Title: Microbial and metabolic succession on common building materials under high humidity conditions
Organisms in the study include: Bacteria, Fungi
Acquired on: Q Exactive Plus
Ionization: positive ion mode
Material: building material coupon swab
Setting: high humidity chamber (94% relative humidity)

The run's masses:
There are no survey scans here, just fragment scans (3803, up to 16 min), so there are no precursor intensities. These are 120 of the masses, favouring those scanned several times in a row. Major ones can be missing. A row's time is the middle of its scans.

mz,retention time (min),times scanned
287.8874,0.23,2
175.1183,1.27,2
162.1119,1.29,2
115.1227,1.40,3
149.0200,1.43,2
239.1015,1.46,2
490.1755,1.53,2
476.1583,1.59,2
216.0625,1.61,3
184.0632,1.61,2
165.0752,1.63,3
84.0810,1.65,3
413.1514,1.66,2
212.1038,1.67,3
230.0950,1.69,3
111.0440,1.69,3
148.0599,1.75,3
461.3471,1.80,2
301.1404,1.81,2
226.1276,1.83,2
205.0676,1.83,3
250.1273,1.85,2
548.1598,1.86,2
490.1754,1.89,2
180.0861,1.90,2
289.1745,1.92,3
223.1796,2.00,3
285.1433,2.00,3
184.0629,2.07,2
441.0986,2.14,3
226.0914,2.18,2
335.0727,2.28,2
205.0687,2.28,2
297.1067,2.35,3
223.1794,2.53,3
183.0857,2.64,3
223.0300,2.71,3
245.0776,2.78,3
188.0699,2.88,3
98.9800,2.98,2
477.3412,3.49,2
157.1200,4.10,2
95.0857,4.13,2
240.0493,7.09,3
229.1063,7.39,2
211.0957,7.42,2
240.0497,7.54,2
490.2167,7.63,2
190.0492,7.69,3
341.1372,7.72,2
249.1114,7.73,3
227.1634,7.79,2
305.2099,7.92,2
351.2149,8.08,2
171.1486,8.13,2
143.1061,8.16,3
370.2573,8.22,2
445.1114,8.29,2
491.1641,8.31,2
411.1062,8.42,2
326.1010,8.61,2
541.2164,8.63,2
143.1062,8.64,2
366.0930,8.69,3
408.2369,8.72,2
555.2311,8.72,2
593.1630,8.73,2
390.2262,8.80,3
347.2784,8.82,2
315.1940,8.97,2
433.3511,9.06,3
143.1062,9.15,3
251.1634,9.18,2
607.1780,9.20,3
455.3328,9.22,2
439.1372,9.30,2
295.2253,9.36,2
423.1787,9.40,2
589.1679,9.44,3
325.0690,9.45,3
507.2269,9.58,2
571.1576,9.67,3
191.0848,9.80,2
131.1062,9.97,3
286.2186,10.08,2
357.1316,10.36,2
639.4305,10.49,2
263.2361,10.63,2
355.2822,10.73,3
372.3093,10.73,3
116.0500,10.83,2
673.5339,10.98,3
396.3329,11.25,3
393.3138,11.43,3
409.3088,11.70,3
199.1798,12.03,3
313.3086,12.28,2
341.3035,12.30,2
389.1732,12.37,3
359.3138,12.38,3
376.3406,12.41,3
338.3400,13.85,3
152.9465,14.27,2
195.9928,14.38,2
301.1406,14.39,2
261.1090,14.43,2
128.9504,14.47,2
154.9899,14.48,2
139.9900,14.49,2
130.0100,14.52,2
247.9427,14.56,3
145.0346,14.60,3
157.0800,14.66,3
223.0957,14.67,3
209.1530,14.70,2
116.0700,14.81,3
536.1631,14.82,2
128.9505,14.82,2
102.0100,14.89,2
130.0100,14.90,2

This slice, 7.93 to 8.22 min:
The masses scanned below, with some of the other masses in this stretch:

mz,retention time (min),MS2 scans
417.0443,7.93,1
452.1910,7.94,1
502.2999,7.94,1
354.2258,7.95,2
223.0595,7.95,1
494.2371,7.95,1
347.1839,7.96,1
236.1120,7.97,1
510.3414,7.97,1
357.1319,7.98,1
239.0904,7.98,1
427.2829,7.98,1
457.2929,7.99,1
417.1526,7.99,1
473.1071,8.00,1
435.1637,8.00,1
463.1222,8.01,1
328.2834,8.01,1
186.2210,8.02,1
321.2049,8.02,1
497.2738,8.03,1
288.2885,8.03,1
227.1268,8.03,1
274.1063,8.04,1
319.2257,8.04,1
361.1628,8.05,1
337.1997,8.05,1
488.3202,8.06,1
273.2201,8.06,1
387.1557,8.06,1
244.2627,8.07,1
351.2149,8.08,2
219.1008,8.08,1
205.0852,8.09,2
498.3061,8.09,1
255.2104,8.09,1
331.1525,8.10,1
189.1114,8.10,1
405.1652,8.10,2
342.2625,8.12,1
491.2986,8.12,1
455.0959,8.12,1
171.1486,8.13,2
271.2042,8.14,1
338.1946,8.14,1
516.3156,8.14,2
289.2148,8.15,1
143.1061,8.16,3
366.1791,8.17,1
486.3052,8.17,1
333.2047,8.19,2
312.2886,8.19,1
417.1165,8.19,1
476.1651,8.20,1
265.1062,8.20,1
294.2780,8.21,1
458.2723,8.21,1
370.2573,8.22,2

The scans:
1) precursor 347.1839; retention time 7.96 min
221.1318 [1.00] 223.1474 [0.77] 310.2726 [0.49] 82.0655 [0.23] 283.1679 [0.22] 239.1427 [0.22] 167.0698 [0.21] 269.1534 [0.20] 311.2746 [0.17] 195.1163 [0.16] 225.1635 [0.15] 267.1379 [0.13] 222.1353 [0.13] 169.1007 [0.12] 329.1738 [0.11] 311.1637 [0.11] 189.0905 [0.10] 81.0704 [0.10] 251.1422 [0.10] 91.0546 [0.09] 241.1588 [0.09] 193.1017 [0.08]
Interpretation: C20H27O5+; most likely C20H26O5 as [M+H]+. No structure assigned. Estimated probability 0.84. Likely class: Prenol lipids.
Possible structures for C20H26O5 [M+H]+ (probability):
  gibberellin A4 methyl ester, C=C1CC23CC1CCC2C12CCC(O)C(C)(C(=O)O1)C2C3C(=O)OC 0.21
  C=C1CC23CC1CCC2C1(CCCO)OC(=O)C(=C)C1C3C(=O)OC 0.08
  COC(=O)C1C2C3(C)C=CCC2(OC3=O)C2CCC3(O)CC12CC3C 0.06
  COC(=O)C1C2C3(C)CC(O)CC2(OC3=O)C2CC3C4CC12CC34C 0.04
  other 0.61
Fragment ions:
  329.1738 = C20H25O4+ (H2O lost)
  311.1637 = C20H23O3+ (2 H2O lost)
  283.1679 = C19H23O2+ (CH2O2 + H2O lost)
  269.1534 = C18H21O2+ (C2H6O3 lost)
  267.1379 = C18H19O2+
  251.1422 = C18H19O+
  241.1588 = C17H21O+
  239.1427 = C17H19O+
  225.1635 = C17H21+
  223.1474 = C17H19+
  221.1318 = C17H17+
  195.1163 = C15H15+
  189.0905 = C12H13O2+
  169.1007 = C13H13+
  167.0698 = C9H11O3+
  91.0546 = C7H7+
  81.0704 = C6H9+

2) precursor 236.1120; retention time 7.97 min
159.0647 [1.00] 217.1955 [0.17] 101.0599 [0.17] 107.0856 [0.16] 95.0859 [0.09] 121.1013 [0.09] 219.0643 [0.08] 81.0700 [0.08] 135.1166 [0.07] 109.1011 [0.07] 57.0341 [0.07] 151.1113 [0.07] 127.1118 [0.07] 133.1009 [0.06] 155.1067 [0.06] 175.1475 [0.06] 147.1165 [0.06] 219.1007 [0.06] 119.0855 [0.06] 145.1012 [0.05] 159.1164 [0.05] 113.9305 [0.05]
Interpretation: C9H18NO6+; most likely C9H14O6 as [M+NH4]+. No structure assigned. Estimated probability 0.94.
Possible structures for C9H14O6 [M+NH4]+ (probability):
  1,1-diacetyloxypropan-2-yl acetate, CC(=O)OC(C)C(OC(C)=O)OC(C)=O 0.23
  triacetin, CC(=O)OCC(COC(C)=O)OC(C)=O 0.22
  other 0.55
Fragment ions:
  159.0647 = C7H11O4+ (C2H7NO2 lost)
  127.1118 = C8H15O+
  109.1011 = C8H13+
  107.0856 = C8H11+
  101.0599 = C5H9O2+
  95.0859 = C7H11+
  81.0700 = C6H9+
  57.0341 = C3H5O+

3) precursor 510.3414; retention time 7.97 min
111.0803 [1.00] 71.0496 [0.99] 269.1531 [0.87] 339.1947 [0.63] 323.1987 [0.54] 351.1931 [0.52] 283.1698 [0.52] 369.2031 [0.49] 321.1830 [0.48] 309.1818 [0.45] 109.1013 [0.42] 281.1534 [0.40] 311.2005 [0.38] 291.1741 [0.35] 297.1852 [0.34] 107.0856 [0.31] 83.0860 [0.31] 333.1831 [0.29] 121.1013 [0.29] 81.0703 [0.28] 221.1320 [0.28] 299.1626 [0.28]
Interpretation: Fragments with one fitting formula: 121.1013 C9H13+, 109.1013 C8H13+, 107.0856 C8H11+, 83.0860 C6H11+, 81.0703 C6H9+, 71.0496 C4H7O+.

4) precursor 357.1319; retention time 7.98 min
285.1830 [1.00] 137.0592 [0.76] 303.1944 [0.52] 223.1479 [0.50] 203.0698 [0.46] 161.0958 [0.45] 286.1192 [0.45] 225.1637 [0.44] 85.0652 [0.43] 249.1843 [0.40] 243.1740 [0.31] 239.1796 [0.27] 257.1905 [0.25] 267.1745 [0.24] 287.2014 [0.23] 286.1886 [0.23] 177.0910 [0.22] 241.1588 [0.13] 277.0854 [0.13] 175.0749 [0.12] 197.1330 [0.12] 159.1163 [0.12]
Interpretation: Best ion formula, uncertain: C20H21O6+. Estimated probability 0.86.
Fragment ions:
  286.1192 = C17H18O4+•
  277.0854 = C18H13O3+
  241.1588 = C17H21O+
  225.1637 = C17H21+
  223.1479 = C17H19+
  203.0698 = C12H11O3+
  197.1330 = C15H17+
  177.0910 = C11H13O2+
  175.0749 = C11H11O2+
  161.0958 = C11H13O+
  159.1163 = C12H15+
  137.0592 = C8H9O2+
  85.0652 = C5H9O+

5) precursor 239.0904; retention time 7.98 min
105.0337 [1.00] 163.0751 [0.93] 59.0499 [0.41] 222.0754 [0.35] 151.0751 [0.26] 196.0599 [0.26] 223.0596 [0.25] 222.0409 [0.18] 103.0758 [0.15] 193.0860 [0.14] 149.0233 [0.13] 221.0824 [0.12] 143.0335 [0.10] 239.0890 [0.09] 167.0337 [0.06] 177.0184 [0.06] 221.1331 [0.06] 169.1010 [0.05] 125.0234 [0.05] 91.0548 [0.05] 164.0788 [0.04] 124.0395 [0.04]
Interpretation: C12H15O5+; most likely C12H14O5 as [M+H]+. No structure assigned. A better scan would help confirm this. Estimated probability 0.91.
Fragment ions:
  239.0890 = C12H15O5+ (precursor)
  223.0596 = C11H11O5+ (CH4 lost)
  193.0860 = C11H13O3+ (CH2O2 lost)
  177.0184 = C9H5O4+
  167.0337 = C8H7O4+ (C4H8O lost)
  163.0751 = C10H11O2+ (C2H4O3 lost)
  151.0751 = C9H11O2+ (C3H4O3 lost)
  149.0233 = C8H5O3+ (C4H10O2 lost)
  143.0335 = C6H7O4+ (C6H8O lost)
  125.0234 = C6H5O3+
  105.0337 = C7H5O+
  103.0758 = C5H11O2+
  91.0548 = C7H7+
  59.0499 = C3H7O+

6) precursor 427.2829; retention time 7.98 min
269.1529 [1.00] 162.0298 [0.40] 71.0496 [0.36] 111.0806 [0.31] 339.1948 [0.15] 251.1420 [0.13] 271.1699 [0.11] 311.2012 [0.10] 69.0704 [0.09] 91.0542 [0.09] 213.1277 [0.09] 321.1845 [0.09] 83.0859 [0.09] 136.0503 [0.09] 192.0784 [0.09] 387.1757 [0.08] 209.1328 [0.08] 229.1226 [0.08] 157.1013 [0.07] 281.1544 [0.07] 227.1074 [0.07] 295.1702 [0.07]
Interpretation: Best ion formula, uncertain: C27H39O4+. Estimated probability 0.61.
Fragment ions:
  339.1948 = C22H27O3+ (C5H12O lost)
  311.2012 = C21H27O2+
  295.1702 = C20H23O2+
  281.1544 = C19H21O2+
  271.1699 = C18H23O2+
  269.1529 = C18H21O2+
  251.1420 = C18H19O+
  229.1226 = C15H17O2+
  227.1074 = C15H15O2+
  213.1277 = C15H17O+
  209.1328 = C16H17+
  157.1013 = C12H13+
  111.0806 = C7H11O+
  91.0542 = C7H7+
  83.0859 = C6H11+
  71.0496 = C4H7O+
  69.0704 = C5H9+

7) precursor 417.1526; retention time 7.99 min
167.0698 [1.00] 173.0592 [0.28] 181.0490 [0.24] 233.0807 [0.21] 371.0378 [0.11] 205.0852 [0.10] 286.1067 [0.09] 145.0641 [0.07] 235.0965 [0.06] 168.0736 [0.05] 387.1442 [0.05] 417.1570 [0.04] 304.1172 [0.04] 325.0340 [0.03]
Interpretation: The ion is C22H25O8+. Estimated probability 0.99. Likely class: Furanoid lignans.
Possible structures for C22H26O9 [M+H-H2O]+ (probability):
  Ciwujiatone, COc1cc(C(=O)C2COC(c3cc(OC)c(O)c(OC)c3)C2CO)cc(OC)c1O 0.34
  other 0.66
Fragment ions:
  417.1570 = C22H25O8+ (precursor)
  387.1442 = C21H23O7+ (CH2O lost)
  235.0965 = C13H15O4+
  233.0807 = C13H13O4+
  205.0852 = C12H13O3+
  181.0490 = C9H9O4+
  173.0592 = C11H9O2+
  167.0698 = C9H11O3+
  145.0641 = C10H9O+

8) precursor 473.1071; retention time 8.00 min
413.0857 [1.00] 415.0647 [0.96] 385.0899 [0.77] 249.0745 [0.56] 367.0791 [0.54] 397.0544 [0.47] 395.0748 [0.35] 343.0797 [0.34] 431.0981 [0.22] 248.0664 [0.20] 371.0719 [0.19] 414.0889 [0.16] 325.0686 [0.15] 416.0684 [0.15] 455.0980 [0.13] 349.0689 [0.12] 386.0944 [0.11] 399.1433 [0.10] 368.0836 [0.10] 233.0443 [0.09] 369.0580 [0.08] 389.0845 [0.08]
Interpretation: C23H21O11+; most likely C23H20O11 as [M+H]+. No structure assigned. Estimated probability 0.95.
Fragment ions:
  455.0980 = C23H19O10+ (H2O lost)
  431.0981 = C21H19O10+ (C2H2O lost)
  415.0647 = C20H15O10+ (C3H6O lost)
  413.0857 = C21H17O9+ (C2H4O2 lost)
  397.0544 = C20H13O9+ (C3H8O2 lost)
  395.0748 = C21H15O8+ (C2H6O3 lost)
  389.0845 = C19H17O9+ (C4H4O2 lost)
  385.0899 = C20H17O8+ (C3H4O3 lost)
  369.0580 = C19H13O8+
  367.0791 = C20H15O7+
  349.0689 = C20H13O6+
  343.0797 = C18H15O7+
  325.0686 = C18H13O6+
  249.0745 = C13H13O5+
  248.0664 = C13H12O5+•
  233.0443 = C12H9O5+

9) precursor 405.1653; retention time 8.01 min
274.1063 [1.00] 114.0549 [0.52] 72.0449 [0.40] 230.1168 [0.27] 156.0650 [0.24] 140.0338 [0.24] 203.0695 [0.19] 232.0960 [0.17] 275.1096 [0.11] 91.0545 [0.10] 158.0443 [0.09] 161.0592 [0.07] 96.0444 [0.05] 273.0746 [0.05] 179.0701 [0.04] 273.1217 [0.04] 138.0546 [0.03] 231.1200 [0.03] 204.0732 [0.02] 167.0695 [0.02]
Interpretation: Fragments with one fitting formula: 140.0338 C6H6NO3+, 114.0549 C5H8NO2+, 96.0444 C5H6NO+, 91.0545 C7H7+, 72.0449 C3H6NO+. Formula candidates: C20H25N2O7+, score 0.11.

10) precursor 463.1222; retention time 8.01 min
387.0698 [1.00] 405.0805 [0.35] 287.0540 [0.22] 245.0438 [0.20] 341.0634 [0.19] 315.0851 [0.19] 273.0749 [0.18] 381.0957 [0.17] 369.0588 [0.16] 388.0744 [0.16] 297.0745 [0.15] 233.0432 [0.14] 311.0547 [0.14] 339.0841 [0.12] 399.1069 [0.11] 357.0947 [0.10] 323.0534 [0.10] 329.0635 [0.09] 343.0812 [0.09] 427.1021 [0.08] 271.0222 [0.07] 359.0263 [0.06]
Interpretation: The ion is C22H23O11+. Estimated probability 1.00.
Fragment ions:
  427.1021 = C22H19O9+ (2 H2O lost)
  405.0805 = C19H17O10+ (C3H6O lost)
  399.1069 = C21H19O8+ (CH2O2 + H2O lost)
  387.0698 = C19H15O9+ (C3H8O2 lost)
  381.0957 = C21H17O7+
  369.0588 = C19H13O8+
  357.0947 = C19H17O7+
  343.0812 = C18H15O7+
  341.0634 = C18H13O7+
  339.0841 = C19H15O6+
  329.0635 = C17H13O7+
  315.0851 = C17H15O6+
  311.0547 = C17H11O6+
  297.0745 = C17H13O5+
  287.0540 = C15H11O6+
  273.0749 = C15H13O5+
  245.0438 = C13H9O5+
  233.0432 = C12H9O5+

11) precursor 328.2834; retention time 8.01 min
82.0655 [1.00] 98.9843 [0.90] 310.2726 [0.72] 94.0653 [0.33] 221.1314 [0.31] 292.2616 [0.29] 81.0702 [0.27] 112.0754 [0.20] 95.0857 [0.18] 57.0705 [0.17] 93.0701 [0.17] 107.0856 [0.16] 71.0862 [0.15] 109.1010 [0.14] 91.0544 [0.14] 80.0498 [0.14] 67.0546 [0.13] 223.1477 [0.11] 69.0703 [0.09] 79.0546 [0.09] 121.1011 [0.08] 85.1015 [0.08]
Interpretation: C19H38NO3+; most likely C19H37NO3 as [M+H]+. No structure assigned. Estimated probability 0.88.
Fragment ions:
  310.2726 = C19H36NO2+ (H2O lost)
  292.2616 = C19H34NO+ (2 H2O lost)
  121.1011 = C9H13+
  112.0754 = C6H10NO+
  109.1010 = C8H13+
  107.0856 = C8H11+
  95.0857 = C7H11+
  94.0653 = C6H8N+
  93.0701 = C7H9+
  91.0544 = C7H7+
  85.1015 = C6H13+
  82.0655 = C5H8N+
  81.0702 = C6H9+
  80.0498 = C5H6N+
  79.0546 = C6H7+
  71.0862 = C5H11+
  69.0703 = C5H9+
  67.0546 = C5H7+
  57.0705 = C4H9+

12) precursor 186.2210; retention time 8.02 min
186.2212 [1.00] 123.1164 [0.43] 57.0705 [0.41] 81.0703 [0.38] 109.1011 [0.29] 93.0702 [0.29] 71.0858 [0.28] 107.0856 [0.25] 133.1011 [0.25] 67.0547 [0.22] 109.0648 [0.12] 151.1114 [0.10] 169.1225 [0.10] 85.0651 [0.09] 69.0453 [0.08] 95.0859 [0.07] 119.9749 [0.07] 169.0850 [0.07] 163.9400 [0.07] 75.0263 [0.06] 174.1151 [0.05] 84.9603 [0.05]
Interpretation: The ion is C12H28N+.

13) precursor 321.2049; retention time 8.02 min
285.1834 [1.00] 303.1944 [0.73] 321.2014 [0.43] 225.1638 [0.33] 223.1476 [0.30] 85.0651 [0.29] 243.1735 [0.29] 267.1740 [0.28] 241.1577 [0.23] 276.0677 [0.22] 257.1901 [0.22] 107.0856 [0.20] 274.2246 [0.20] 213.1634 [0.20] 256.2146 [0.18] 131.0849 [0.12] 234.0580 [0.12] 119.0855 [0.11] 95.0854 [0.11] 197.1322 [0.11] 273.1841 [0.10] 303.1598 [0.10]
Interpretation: C19H29O4+; most likely C19H28O4 as [M+H]+. No structure assigned. Estimated probability 0.84.
Fragment ions:
  303.1944 = C19H27O3+ (H2O lost)
  285.1834 = C19H25O2+ (2 H2O lost)
  273.1841 = C18H25O2+ (CH4O2 lost)
  267.1740 = C19H23O+ (3 H2O lost)
  257.1901 = C18H25O+ (CH2O2 + H2O lost)
  243.1735 = C17H23O+ (C2H6O3 lost)
  241.1577 = C17H21O+
  225.1638 = C17H21+
  223.1476 = C17H19+
  213.1634 = C16H21+
  131.0849 = C10H11+
  119.0855 = C9H11+
  107.0856 = C8H11+
  95.0854 = C7H11+
  85.0651 = C5H9O+

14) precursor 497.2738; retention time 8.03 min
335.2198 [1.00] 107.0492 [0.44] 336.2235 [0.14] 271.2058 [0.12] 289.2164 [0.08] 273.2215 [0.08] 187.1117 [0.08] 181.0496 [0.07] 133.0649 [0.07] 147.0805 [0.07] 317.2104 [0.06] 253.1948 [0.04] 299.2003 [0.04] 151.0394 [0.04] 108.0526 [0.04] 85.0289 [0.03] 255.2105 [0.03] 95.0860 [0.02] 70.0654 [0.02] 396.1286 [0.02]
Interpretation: Best ion formula, uncertain: C26H41O9+. Estimated probability 0.78.
Fragment ions:
  335.2198 = C20H31O4+
  317.2104 = C20H29O3+
  289.2164 = C19H29O2+
  273.2215 = C19H29O+
  271.2058 = C19H27O+
  253.1948 = C19H25+
  187.1117 = C13H15O+
  181.0496 = C9H9O4+
  147.0805 = C10H11O+
  133.0649 = C9H9O+
  107.0492 = C7H7O+

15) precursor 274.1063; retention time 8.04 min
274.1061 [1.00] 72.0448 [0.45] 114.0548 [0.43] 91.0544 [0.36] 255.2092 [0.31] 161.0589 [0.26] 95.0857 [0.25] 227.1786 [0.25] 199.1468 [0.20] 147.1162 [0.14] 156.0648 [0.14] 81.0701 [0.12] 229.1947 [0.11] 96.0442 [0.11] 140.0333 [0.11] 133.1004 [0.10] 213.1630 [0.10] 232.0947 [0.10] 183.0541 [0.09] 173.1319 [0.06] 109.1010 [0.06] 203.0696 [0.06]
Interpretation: Best ion formula, uncertain: C15H16NO4+. Estimated probability 0.66.
Fragment ions:
  274.1061 = C15H16NO4+ (precursor)
  203.0696 = C12H11O3+ (C3H5NO lost)
  161.0589 = C10H9O2+
  156.0648 = C7H10NO3+
  140.0333 = C6H6NO3+
  133.1004 = C10H13+
  114.0548 = C5H8NO2+
  96.0442 = C5H6NO+
  95.0857 = C7H11+
  91.0544 = C7H7+
  81.0701 = C6H9+
  72.0448 = C3H6NO+

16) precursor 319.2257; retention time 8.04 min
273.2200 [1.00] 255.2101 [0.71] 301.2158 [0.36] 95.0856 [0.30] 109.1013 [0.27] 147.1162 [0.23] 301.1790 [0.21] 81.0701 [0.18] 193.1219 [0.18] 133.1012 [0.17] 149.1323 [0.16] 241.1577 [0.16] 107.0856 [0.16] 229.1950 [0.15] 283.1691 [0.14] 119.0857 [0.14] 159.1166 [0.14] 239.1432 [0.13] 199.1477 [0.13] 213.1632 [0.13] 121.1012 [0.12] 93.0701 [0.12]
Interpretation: The ion is C20H31O3+. Estimated probability 1.00.
Fragment ions:
  301.2158 = C20H29O2+ (H2O lost)
  273.2200 = C19H29O+ (CH2O2 lost)
  255.2101 = C19H27+ (CH2O2 + H2O lost)
  241.1577 = C17H21O+
  239.1432 = C17H19O+
  229.1950 = C17H25+ (C3H6O3 lost)
  213.1632 = C16H21+
  199.1477 = C15H19+
  193.1219 = C12H17O2+
  159.1166 = C12H15+
  149.1323 = C11H17+
  147.1162 = C11H15+
  133.1012 = C10H13+
  121.1012 = C9H13+
  119.0857 = C9H11+
  109.1013 = C8H13+
  107.0856 = C8H11+
  95.0856 = C7H11+
  93.0701 = C7H9+
  81.0701 = C6H9+

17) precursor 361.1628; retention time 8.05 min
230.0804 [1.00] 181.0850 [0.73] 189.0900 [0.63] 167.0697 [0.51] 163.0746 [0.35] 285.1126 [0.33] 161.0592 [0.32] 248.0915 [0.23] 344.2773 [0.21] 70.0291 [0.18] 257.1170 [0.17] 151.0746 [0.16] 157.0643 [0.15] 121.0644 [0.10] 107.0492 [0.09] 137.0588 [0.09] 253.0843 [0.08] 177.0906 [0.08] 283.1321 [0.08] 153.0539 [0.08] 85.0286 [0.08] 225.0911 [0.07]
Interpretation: The ion is C20H25O6+. Estimated probability 0.96.
Fragment ions:
  285.1126 = C17H17O4+ (C3H8O2 lost)
  283.1321 = C18H19O3+ (C2H6O3 lost)
  257.1170 = C16H17O3+
  225.0911 = C15H13O2+
  189.0900 = C12H13O2+
  181.0850 = C10H13O3+
  177.0906 = C11H13O2+
  167.0697 = C9H11O3+
  163.0746 = C10H11O2+
  161.0592 = C10H9O2+
  157.0643 = C11H9O+
  153.0539 = C8H9O3+
  151.0746 = C9H11O2+
  137.0588 = C8H9O2+
  121.0644 = C8H9O+
  107.0492 = C7H7O+
  85.0286 = C4H5O2+

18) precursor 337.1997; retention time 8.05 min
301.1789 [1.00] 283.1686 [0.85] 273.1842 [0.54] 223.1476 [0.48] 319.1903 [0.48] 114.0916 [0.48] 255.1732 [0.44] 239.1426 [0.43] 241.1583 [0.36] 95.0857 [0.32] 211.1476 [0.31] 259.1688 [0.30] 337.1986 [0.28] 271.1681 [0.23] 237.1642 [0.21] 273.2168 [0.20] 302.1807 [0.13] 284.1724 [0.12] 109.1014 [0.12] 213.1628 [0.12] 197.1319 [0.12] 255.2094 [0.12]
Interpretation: C19H29O5+; most likely C19H28O5 as [M+H]+. No structure assigned. Estimated probability 0.84.
Possible structures for C19H28O5 [M+H]+ (probability):
  2,3-Seco-5-androstan-17-one-2,3-dicarboxylic acid, CC12CCC3C(CCC(CC(=O)O)C3(C)CC(=O)O)C1CCC2=O 0.44
  CC12CCC3C(CC(=O)C4(O)CC(O)CCC34C)C1CC(=O)OC2 0.17
  CC12CCC3C(CC(=O)C4CC(O)C(O)CC43C)C1CCC(=O)O2 0.04
  other 0.35
Fragment ions:
  337.1986 = C19H29O5+ (precursor)
  319.1903 = C19H27O4+ (H2O lost)
  301.1789 = C19H25O3+ (2 H2O lost)
  283.1686 = C19H23O2+ (3 H2O lost)
  273.1842 = C18H25O2+ (CH2O2 + H2O lost)
  271.1681 = C18H23O2+
  259.1688 = C17H23O2+ (C2H6O3 lost)
  255.1732 = C18H23O+
  241.1583 = C17H21O+
  239.1426 = C17H19O+
  237.1642 = C18H21+
  223.1476 = C17H19+
  213.1628 = C16H21+
  211.1476 = C16H19+
  109.1014 = C8H13+
  95.0857 = C7H11+

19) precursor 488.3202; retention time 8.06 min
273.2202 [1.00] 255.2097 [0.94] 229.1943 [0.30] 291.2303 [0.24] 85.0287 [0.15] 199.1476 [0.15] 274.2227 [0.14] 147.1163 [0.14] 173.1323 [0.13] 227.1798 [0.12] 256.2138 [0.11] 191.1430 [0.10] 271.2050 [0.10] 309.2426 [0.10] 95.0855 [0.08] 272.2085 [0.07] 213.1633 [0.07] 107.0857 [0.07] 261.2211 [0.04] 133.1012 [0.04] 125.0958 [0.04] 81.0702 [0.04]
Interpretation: C25H46NO8+; most likely C25H42O8 as [M+NH4]+. No structure assigned. Estimated probability 0.96.
Fragment ions:
  309.2426 = C19H33O3+
  291.2303 = C19H31O2+
  261.2211 = C18H29O+
  255.2097 = C19H27+
  229.1943 = C17H25+
  227.1798 = C17H23+
  213.1633 = C16H21+
  199.1476 = C15H19+
  191.1430 = C13H19O+
  173.1323 = C13H17+
  147.1163 = C11H15+
  133.1012 = C10H13+
  125.0958 = C8H13O+
  107.0857 = C8H11+
  95.0855 = C7H11+
  85.0287 = C4H5O2+
  81.0702 = C6H9+

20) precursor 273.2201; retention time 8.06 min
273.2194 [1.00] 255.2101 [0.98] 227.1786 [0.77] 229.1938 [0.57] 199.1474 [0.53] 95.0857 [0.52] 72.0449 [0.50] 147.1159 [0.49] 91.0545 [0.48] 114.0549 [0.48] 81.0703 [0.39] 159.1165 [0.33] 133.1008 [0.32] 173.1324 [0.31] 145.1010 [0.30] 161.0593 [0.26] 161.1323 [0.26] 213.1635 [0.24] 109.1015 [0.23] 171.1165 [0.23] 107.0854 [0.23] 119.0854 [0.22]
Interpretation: The ion is C19H29O+. Estimated probability 1.00. Likely class: Steroids and steroid derivatives.
Fragment ions:
  273.2194 = C19H29O+ (precursor)
  255.2101 = C19H27+ (H2O lost)
  229.1938 = C17H25+ (C2H4O lost)
  227.1786 = C17H23+ (C2H6O lost)
  213.1635 = C16H21+ (C3H8O lost)
  199.1474 = C15H19+ (C4H10O lost)
  173.1324 = C13H17+
  171.1165 = C13H15+
  161.1323 = C12H17+
  159.1165 = C12H15+
  147.1159 = C11H15+
  145.1010 = C11H13+
  133.1008 = C10H13+
  119.0854 = C9H11+
  109.1015 = C8H13+
  107.0854 = C8H11+
  95.0857 = C7H11+
  91.0545 = C7H7+
  81.0703 = C6H9+

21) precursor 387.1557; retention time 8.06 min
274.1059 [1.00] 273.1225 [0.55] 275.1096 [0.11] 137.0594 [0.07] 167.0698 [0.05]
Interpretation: Formula candidates: C17H27N2O6S+, score 0.18.

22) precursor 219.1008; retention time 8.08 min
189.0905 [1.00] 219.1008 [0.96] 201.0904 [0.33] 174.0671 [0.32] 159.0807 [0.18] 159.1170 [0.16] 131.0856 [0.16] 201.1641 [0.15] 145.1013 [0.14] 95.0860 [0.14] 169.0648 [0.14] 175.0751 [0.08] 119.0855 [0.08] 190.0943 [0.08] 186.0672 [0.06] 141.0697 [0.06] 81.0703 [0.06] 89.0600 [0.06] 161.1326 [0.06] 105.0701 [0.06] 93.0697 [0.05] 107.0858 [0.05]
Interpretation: C13H15O3+; most likely C13H14O3 as [M+H]+. No structure assigned. Estimated probability 0.84.
Fragment ions:
  219.1008 = C13H15O3+ (precursor)
  201.0904 = C13H13O2+ (H2O lost)
  189.0905 = C12H13O2+ (CH2O lost)
  175.0751 = C11H11O2+ (C2H4O lost)
  174.0671 = C11H10O2+•
  169.0648 = C12H9O+
  159.0807 = C11H11O+ (C2H4O2 lost)
  145.1013 = C11H13+ (C2H2O3 lost)
  141.0697 = C11H9+ (C2H6O3 lost)
  131.0856 = C10H11+ (C3H4O3 lost)
  119.0855 = C9H11+
  107.0858 = C8H11+
  105.0701 = C8H9+
  95.0860 = C7H11+
  93.0697 = C7H9+
  81.0703 = C6H9+

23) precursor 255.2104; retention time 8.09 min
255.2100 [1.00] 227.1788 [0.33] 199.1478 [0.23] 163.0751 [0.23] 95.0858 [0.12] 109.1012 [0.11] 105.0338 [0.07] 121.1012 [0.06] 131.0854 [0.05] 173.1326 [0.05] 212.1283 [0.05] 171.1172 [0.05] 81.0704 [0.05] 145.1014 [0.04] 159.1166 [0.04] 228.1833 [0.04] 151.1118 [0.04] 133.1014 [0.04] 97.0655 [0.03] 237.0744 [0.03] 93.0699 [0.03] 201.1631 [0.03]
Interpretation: Best ion formula, uncertain: C19H27+. Estimated probability 0.66.
Fragment ions:
  255.2100 = C19H27+ (precursor)
  227.1788 = C17H23+ (C2H4 lost)
  201.1631 = C15H21+ (C4H6 lost)
  199.1478 = C15H19+ (C4H8 lost)
  173.1326 = C13H17+ (C6H10 lost)
  171.1172 = C13H15+ (C6H12 lost)
  159.1166 = C12H15+ (C7H12 lost)
  145.1014 = C11H13+
  133.1014 = C10H13+
  131.0854 = C10H11+
  121.1012 = C9H13+
  109.1012 = C8H13+
  95.0858 = C7H11+
  93.0699 = C7H9+
  81.0704 = C6H9+

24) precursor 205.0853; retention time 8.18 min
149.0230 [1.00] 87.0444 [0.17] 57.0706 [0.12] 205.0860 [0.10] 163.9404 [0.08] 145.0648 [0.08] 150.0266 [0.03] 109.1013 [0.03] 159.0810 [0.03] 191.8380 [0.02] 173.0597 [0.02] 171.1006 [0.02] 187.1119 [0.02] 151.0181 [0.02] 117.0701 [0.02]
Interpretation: The ion is C12H13O3+. Estimated probability 1.00.
Fragment ions:
  205.0860 = C12H13O3+ (precursor)
  149.0230 = C8H5O3+ (C4H8 lost)
  145.0648 = C10H9O+ (C2H4O2 lost)
  87.0444 = C4H7O2+
  57.0706 = C4H9+

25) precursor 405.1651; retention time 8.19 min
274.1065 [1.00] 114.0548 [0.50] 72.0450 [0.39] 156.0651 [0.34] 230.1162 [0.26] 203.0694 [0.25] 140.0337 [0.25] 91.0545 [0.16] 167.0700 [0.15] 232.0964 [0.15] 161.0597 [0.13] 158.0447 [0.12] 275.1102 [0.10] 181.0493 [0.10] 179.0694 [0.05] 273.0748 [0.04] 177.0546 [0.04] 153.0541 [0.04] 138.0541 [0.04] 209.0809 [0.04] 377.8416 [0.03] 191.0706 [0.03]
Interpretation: Best ion formula, uncertain: C20H30KO6+. Another ion of the same compound would help confirm this. Some main peaks are unassigned, so the spectrum may be mixed.

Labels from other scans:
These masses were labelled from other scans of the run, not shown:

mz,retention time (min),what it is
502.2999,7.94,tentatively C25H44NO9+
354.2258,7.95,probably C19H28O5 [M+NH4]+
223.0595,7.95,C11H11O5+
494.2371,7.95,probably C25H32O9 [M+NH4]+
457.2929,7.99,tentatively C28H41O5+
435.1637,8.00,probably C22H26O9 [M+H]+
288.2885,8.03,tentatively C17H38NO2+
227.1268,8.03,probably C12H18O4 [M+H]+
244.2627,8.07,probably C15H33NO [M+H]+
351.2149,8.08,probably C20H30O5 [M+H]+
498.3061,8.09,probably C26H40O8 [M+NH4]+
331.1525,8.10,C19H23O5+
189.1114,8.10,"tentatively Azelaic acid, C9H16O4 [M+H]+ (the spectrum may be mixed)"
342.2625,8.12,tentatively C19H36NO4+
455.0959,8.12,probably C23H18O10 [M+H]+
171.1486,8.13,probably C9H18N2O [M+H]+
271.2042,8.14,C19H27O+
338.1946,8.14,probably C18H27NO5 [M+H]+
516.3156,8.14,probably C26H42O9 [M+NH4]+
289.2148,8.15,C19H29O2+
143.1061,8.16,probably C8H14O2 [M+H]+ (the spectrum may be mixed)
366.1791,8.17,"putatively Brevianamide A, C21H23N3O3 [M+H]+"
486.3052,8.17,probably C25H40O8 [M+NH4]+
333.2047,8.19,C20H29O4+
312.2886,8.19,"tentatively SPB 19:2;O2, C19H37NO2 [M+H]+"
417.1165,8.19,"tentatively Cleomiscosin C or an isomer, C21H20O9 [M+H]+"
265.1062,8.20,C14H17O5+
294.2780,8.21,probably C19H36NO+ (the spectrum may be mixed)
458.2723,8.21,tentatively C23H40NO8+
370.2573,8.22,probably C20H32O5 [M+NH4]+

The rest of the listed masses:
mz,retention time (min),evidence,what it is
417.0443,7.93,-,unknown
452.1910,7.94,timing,probably [M+NH4]+ of the molecule that gives 435.1637 (C22H26O9)
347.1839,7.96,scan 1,probably C20H26O5 [M+H]+
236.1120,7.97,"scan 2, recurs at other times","probably C9H14O6 [M+NH4]+ (perhaps background, or a peak's tail)"
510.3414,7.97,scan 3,unknown
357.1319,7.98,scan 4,tentatively C20H21O6+
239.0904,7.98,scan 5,probably C12H14O5 [M+H]+
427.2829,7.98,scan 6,tentatively C27H39O4+
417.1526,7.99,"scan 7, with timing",probably [M+H-H2O]+ of the molecule that gives 435.1637 (C22H26O9)
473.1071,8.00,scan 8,probably C23H20O11 [M+H]+
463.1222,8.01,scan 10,C22H23O11+
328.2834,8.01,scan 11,probably C19H37NO3 [M+H]+
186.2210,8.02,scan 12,probably C12H28N+
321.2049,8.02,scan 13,probably C19H28O4 [M+H]+
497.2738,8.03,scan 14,tentatively C26H41O9+
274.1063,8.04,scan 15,tentatively C15H16NO4+
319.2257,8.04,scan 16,C20H31O3+
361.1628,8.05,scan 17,C20H25O6+
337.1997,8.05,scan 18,probably C19H28O5 [M+H]+
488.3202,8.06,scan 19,probably C25H42O8 [M+NH4]+
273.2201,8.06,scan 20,C19H29O+
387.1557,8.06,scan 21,unknown
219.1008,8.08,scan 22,probably C13H14O3 [M+H]+
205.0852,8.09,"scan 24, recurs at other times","C12H13O3+ (perhaps background, or a peak's tail)"
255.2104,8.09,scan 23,tentatively C19H27+
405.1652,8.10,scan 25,tentatively C20H30KO6+ (the spectrum may be mixed)
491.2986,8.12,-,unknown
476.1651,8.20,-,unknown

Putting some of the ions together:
- At 8.00 min, 3 masses probably come from one molecule, C22H26O9: 435.1637 [M+H]+, 452.1910 [M+NH4]+ and 417.1526 [M+H-H2O]+.